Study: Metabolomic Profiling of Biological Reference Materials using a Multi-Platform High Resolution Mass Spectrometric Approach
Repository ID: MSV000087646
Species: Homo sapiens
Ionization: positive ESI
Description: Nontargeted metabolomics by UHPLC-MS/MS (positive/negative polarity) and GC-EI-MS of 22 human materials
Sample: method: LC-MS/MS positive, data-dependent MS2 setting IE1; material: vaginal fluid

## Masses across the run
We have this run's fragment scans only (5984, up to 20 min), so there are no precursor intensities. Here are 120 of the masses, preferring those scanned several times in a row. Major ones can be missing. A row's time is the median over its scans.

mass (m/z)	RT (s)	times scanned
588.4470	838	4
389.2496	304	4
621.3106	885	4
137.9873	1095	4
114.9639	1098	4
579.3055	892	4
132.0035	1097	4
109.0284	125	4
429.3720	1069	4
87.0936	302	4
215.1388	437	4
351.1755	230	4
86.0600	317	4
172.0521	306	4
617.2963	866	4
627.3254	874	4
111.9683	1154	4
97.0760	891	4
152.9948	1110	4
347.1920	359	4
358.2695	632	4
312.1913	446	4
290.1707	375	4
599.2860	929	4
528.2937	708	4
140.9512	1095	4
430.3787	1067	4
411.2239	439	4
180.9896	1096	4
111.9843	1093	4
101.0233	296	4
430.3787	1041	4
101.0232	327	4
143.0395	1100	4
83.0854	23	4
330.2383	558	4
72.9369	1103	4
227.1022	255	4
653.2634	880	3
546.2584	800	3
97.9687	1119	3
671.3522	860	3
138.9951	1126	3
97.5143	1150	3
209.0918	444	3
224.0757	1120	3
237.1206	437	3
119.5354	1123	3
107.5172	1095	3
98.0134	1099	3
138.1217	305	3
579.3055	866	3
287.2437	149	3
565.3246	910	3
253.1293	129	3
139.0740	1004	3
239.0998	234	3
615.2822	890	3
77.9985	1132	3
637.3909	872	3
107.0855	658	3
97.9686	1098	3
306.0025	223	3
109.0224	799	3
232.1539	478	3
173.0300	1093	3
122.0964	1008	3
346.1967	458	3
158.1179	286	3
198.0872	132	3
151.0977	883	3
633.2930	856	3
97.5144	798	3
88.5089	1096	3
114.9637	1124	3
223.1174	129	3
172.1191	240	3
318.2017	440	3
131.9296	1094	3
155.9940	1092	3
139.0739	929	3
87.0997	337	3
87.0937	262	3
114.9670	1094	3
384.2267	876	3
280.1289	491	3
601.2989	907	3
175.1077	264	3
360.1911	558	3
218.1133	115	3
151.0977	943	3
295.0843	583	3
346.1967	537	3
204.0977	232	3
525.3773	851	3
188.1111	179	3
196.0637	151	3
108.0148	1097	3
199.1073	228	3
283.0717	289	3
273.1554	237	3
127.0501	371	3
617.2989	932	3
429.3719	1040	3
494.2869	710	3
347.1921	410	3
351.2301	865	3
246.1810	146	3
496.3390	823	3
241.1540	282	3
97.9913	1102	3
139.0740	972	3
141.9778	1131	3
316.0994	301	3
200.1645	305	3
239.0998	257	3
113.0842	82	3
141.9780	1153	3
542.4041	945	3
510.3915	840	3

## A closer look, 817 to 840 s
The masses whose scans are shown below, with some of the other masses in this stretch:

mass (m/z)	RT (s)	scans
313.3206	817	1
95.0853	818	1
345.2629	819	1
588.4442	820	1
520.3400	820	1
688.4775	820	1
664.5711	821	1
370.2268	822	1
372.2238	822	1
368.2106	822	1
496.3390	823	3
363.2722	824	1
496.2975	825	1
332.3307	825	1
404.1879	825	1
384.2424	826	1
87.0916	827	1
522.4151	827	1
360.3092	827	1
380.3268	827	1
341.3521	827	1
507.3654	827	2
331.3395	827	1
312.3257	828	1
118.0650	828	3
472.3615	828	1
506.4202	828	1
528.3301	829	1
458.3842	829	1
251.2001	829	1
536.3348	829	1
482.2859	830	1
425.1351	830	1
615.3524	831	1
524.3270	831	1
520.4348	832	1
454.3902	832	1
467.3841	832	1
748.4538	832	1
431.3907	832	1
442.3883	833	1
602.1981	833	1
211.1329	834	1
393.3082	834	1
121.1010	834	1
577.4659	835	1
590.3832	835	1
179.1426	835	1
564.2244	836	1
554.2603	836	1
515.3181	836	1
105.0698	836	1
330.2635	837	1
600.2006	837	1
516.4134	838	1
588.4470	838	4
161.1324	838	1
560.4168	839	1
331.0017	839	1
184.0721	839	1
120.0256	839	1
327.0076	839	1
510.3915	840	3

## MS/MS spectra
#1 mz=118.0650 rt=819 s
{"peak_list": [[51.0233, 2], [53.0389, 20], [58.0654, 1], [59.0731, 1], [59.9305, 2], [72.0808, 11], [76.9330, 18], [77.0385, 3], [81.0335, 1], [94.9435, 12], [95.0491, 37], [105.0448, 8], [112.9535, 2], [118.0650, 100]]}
Composition C8H8N+; not identified further.

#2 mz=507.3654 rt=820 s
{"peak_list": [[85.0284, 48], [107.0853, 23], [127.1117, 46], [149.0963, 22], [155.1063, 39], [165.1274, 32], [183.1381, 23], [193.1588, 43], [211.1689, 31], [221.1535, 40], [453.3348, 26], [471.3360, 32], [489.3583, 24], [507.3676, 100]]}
Mass differences fit 3 H2O to 453.3348. By mass alone: 165.1274 C11H17O+, 155.1063 C9H15O2+, 149.0963 C10H13O+, 127.1117 C8H15O+, 107.0853 C8H11+, 85.0284 C4H5O2+.

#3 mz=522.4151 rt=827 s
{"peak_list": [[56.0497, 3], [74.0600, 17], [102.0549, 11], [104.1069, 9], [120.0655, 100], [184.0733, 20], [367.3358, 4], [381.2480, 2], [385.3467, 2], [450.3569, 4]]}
Best ion formula, uncertain: C31H56NO5+. This ion alone may not settle the call. (p = 0.61).
Peak assignments:
  74.0600 C3H8NO+
  102.0549 C4H8NO2+
  104.1069 C5H14NO+
  120.0655 C4H10NO3+
  450.3569 C27H48NO4+

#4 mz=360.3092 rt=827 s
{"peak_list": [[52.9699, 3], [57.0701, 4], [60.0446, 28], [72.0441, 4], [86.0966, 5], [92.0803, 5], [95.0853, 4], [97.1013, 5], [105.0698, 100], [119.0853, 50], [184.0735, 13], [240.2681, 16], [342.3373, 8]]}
Best ion formula, uncertain: C20H42NO4+. This scan alone may not settle the call. (p = 0.57).
Peak assignments:
  60.0446 C2H6NO+
  86.0966 C5H12N+
  95.0853 C7H11+
  97.1013 C7H13+
  105.0698 C8H9+
  119.0853 C9H11+
  240.2681 C16H34N+

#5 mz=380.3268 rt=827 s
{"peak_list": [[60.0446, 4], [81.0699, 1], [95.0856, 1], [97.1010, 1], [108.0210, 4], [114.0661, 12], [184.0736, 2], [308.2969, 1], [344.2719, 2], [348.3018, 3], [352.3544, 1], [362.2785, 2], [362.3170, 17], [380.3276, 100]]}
C22H42N3O2+ fits the precursor's mass; [M+H]+ of C22H41N3O2. Structure not assigned.
Peak assignments:
  60.0446 C2H6NO+
  81.0699 C6H9+
  95.0856 C7H11+
  97.1010 C7H13+
  108.0210 C6H4O2+•
  114.0661 C4H8N3O+
  348.3018 C21H38N3O+
  362.3170 C22H40N3O+
  380.3276 C22H42N3O2+ precursor

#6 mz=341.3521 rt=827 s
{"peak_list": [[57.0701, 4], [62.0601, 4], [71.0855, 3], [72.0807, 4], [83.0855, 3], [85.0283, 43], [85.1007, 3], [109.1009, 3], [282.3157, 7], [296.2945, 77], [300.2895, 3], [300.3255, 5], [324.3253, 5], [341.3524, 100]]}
Likely formula C21H44N2O ([M+H]+, ion C21H45N2O+). (p = 0.84).
Peak assignments:
  57.0701 C4H9+
  62.0601 C2H8NO+
  72.0807 C4H10N+
  83.0855 C6H11+
  109.1009 C8H13+
  282.3157 C19H40N+
  296.2945 C19H38NO+
  300.3255 C19H42NO+
  324.3253 C21H42NO+
  341.3524 C21H45N2O+ precursor

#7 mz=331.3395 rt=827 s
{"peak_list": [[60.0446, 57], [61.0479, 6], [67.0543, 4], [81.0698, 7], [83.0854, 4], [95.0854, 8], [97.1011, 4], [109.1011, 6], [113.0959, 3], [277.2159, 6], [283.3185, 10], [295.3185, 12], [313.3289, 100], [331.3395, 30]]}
Mass differences fit H2O to 313.3289, 2 H2O to 295.3185. By mass alone: 109.1011 C8H13+, 95.0854 C7H11+, 81.0698 C6H9+, 60.0446 C2H6NO+.

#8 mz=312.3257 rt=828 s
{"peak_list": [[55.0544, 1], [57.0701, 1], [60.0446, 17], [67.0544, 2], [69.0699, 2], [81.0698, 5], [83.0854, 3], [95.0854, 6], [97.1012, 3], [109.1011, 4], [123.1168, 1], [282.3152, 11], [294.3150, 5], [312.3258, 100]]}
Composition C20H42NO+; not identified further. (p = 1.00).
Peak assignments:
  55.0544 C4H7+
  57.0701 C4H9+
  60.0446 C2H6NO+
  67.0544 C5H7+
  69.0699 C5H9+
  81.0698 C6H9+
  83.0854 C6H11+
  95.0854 C7H11+
  97.1012 C7H13+
  109.1011 C8H13+
  123.1168 C9H15+
  282.3152 C19H40N+
  294.3150 C20H40N+
  312.3258 C20H42NO+ precursor

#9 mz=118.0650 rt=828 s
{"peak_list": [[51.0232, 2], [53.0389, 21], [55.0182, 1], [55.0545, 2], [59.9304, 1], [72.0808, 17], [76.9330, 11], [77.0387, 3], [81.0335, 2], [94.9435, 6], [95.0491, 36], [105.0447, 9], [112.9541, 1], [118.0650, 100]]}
Composition C8H8N+; not identified further.

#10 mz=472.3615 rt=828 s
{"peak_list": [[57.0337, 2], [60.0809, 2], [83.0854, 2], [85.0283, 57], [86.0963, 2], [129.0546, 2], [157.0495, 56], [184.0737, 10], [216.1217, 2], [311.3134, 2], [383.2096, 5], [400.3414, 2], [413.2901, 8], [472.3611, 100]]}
[M+H]+ of CAR 19:1;O2, C26H49NO6 (rule-based lipid annotation). Only the carbons, unsaturation and extra oxygens of the chain are known.
Peak assignments:
  60.0809 C3H10N+
  85.0283 C4H5O2+
  157.0495 C7H9O4+
  413.2901 C23H41O6+
  472.3611 C26H50NO6+ precursor

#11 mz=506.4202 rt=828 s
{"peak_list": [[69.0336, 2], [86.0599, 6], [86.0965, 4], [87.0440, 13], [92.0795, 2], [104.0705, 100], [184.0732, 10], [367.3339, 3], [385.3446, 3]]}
Level 4: C31H56NO4+.
Peak assignments:
  86.0599 C4H8NO+
  87.0440 C4H7O2+
  104.0705 C4H10NO2+

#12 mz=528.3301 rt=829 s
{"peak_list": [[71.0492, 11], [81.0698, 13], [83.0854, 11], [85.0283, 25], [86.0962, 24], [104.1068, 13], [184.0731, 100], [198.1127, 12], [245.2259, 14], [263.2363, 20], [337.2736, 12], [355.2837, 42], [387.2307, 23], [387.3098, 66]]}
By mass alone: 104.1068 C5H14NO+, 86.0962 C5H12N+, 85.0283 C4H5O2+, 83.0854 C6H11+, 81.0698 C6H9+, 71.0492 C4H7O+. Formula candidates: C31H46NO6+, score 0.25; C24H51NO9P+, score 0.08.

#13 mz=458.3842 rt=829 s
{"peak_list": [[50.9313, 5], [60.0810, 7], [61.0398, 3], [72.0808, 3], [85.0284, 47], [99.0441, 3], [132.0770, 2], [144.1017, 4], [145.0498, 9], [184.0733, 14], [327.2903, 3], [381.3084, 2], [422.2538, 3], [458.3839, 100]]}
Level 3: CAR 19:0;O | C26H51NO5 | [M+H]+.
Peak assignments:
  60.0810 C3H10N+
  72.0808 C4H10N+
  85.0284 C4H5O2+
  99.0441 C5H7O2+
  144.1017 C7H14NO2+
  145.0498 C6H9O4+
  327.2903 C20H39O3+
  458.3839 C26H52NO5+ precursor

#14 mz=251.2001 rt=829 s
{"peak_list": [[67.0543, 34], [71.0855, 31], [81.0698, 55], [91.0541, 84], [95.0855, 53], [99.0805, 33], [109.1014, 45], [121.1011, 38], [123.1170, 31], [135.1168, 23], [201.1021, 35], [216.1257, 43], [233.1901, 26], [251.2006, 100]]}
Composition C16H27O2+; not identified further. (p = 1.00).
Peak assignments:
  67.0543 C5H7+
  71.0855 C5H11+
  81.0698 C6H9+
  91.0541 C7H7+
  95.0855 C7H11+
  99.0805 C6H11O+
  109.1014 C8H13+
  121.1011 C9H13+
  123.1170 C9H15+
  135.1168 C10H15+
  233.1901 C16H25O+
  251.2006 C16H27O2+ precursor

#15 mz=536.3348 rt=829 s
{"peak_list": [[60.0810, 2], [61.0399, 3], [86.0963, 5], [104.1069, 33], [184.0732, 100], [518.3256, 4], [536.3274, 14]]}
A weak lead: LPC 18:2;O, C26H50NO8P, [M+H]+. (p = 0.95).
Peak assignments:
  86.0963 C5H12N+
  104.1069 C5H14NO+
  184.0732 C5H15NO4P+
  518.3256 C26H49NO7P+

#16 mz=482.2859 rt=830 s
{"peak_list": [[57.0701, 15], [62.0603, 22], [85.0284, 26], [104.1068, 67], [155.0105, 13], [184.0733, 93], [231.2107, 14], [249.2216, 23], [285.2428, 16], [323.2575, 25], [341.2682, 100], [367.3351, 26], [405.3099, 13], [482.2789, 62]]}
Formula candidates: C24H40N3O7+, score 0.55; C22H45NO8P+, score 0.42. The first would be C24H39N3O7 as [M+H]+. Under C24H40N3O7+: assigned ions: 341.2682 C20H37O4+, 323.2575 C20H35O3+, 285.2428 C17H33O3+, 249.2216 C17H29O+, 231.2107 C17H27+, 104.1068 C5H14NO+, 85.0284 C4H5O2+, 62.0603 C2H8NO+, 57.0701 C4H9+.

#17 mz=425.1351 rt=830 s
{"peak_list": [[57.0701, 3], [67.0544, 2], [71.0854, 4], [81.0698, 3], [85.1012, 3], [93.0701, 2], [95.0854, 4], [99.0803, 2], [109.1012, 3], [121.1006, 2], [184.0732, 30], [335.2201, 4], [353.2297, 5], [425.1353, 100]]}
By mass alone: 121.1006 C9H13+, 109.1012 C8H13+, 99.0803 C6H11O+, 95.0854 C7H11+, 93.0701 C7H9+, 85.1012 C6H13+, 81.0698 C6H9+, 71.0854 C5H11+, 67.0544 C5H7+, 57.0701 C4H9+. Formula candidates: C25H22NaO5+, score 0.34.

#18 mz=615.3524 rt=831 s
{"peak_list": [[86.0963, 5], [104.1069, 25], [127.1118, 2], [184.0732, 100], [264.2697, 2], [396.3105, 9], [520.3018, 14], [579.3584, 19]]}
Best ion formula, uncertain: C28H57ClN2O8P+. This ion alone may not settle the call. (p = 0.70).
Peak assignments:
  86.0963 C5H12N+
  104.1069 C5H14NO+
  396.3105 C23H42NO4+

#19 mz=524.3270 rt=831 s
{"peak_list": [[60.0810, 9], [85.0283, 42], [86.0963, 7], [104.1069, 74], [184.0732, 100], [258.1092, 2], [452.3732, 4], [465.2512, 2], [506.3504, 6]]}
By mass alone: 104.1069 C5H14NO+, 86.0963 C5H12N+, 85.0283 C4H5O2+, 60.0810 C3H10N+. Often a marker: 104.1069 (choline), 85.0283 (the acylcarnitine marker); isomers are possible.

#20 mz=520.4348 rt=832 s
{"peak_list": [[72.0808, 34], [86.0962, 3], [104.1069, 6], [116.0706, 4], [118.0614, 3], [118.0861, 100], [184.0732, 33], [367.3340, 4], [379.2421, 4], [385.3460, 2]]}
By mass alone: 118.0861 C5H12NO2+, 104.1069 C5H14NO+, 72.0808 C4H10N+.

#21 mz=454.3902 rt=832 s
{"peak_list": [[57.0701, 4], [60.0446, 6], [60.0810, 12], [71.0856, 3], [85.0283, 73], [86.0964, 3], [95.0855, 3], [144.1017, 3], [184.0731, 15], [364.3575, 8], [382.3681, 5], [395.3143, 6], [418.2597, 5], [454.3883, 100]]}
acylcarnitine; CAR 20:1; C27H51NO4; [M+H]+.
Peak assignments:
  57.0701 C4H9+
  60.0446 C2H6NO+
  60.0810 C3H10N+
  71.0856 C5H11+
  85.0283 C4H5O2+
  86.0964 C5H12N+
  95.0855 C7H11+
  144.1017 C7H14NO2+
  364.3575 C24H46NO+
  382.3681 C24H48NO2+
  395.3143 C24H43O4+
  454.3883 C27H52NO4+ precursor

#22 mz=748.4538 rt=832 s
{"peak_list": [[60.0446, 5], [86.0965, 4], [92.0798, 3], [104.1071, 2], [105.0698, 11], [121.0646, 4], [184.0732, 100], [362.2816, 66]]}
A weak lead: PS 35:6, C41H68NO10P, [M+H-H2O]+. (p = 0.54).
Peak assignments:
  60.0446 C2H6NO+
  86.0965 C5H12N+
  105.0698 C8H9+
  184.0732 C5H15NO4P+
  362.2816 C19H41NO3P+

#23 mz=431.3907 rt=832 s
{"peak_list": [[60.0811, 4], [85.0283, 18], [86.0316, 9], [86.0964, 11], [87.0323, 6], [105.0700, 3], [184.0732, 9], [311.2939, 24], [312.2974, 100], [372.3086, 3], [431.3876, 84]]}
By mass alone: 86.0964 C5H12N+, 85.0283 C4H5O2+. Often a marker: 85.0283 (the acylcarnitine marker); isomers are possible.

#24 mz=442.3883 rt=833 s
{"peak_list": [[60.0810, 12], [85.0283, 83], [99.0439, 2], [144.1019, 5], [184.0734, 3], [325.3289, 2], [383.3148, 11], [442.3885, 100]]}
[M+H]+ of CAR 19:0, C26H51NO4 (rule-based lipid annotation). The spectrum gives chain length, not branching or attachment site.
Peak assignments:
  60.0810 C3H10N+
  85.0283 C4H5O2+
  144.1019 C7H14NO2+
  383.3148 C23H43O4+
  442.3885 C26H52NO4+ precursor

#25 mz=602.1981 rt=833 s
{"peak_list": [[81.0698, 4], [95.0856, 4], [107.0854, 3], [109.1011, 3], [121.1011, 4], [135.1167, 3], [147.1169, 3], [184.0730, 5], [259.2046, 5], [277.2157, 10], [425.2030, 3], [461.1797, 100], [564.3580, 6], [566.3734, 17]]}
Mass differences fit C2H8NO4P to 461.1797. Formula candidates: C31H33NNaO10+, score 0.09.

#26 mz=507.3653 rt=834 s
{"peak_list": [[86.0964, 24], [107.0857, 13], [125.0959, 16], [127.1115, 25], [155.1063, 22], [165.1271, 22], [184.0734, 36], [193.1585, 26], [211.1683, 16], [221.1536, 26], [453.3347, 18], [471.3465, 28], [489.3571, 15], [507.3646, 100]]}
Mass differences fit 3 H2O to 453.3347. By mass alone: 165.1271 C11H17O+, 155.1063 C9H15O2+, 127.1115 C8H15O+, 125.0959 C8H13O+, 107.0857 C8H11+, 86.0964 C5H12N+.

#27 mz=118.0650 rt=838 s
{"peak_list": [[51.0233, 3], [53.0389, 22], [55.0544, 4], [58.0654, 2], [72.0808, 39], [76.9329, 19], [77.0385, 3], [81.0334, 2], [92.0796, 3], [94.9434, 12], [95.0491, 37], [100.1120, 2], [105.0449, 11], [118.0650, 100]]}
Composition C8H8N+; not identified further.

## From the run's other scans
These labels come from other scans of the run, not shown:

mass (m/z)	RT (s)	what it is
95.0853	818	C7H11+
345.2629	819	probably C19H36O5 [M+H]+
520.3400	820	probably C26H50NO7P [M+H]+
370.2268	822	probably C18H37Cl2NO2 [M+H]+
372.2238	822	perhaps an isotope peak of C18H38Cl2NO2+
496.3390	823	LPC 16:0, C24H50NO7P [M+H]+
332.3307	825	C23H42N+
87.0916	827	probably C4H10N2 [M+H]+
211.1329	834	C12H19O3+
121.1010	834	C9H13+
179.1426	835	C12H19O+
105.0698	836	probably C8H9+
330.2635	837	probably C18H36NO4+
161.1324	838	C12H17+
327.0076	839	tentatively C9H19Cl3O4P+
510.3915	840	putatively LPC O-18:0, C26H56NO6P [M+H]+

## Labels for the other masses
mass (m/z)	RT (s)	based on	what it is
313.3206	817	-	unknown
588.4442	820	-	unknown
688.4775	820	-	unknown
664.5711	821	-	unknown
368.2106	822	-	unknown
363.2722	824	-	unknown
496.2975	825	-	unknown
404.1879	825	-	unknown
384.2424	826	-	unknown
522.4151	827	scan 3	tentatively C31H56NO5+
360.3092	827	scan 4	tentatively C20H42NO4+
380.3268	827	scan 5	probably C22H41N3O2 [M+H]+
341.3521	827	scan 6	probably C21H44N2O [M+H]+
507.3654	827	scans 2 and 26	unknown
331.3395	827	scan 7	unknown
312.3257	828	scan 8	C20H42NO+
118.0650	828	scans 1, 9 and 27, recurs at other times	probably C8H8N+ (perhaps background, or a peak's tail)
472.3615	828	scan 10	CAR 19:1;O2, C26H49NO6 [M+H]+
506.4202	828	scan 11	C31H56NO4+
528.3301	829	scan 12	unknown
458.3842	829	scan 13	CAR 19:0;O, C26H51NO5 [M+H]+
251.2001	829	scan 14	C16H27O2+
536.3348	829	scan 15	tentatively LPC 18:2;O, C26H50NO8P [M+H]+
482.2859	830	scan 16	unknown
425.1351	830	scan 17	unknown
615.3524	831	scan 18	tentatively C28H57ClN2O8P+
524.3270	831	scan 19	unknown
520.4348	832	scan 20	unknown
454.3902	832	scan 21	CAR 20:1, C27H51NO4 [M+H]+
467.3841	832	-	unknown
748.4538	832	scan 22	tentatively PS 35:6, C41H68NO10P [M+H-H2O]+
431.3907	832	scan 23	unknown
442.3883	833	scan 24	CAR 19:0, C26H51NO4 [M+H]+
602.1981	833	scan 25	unknown
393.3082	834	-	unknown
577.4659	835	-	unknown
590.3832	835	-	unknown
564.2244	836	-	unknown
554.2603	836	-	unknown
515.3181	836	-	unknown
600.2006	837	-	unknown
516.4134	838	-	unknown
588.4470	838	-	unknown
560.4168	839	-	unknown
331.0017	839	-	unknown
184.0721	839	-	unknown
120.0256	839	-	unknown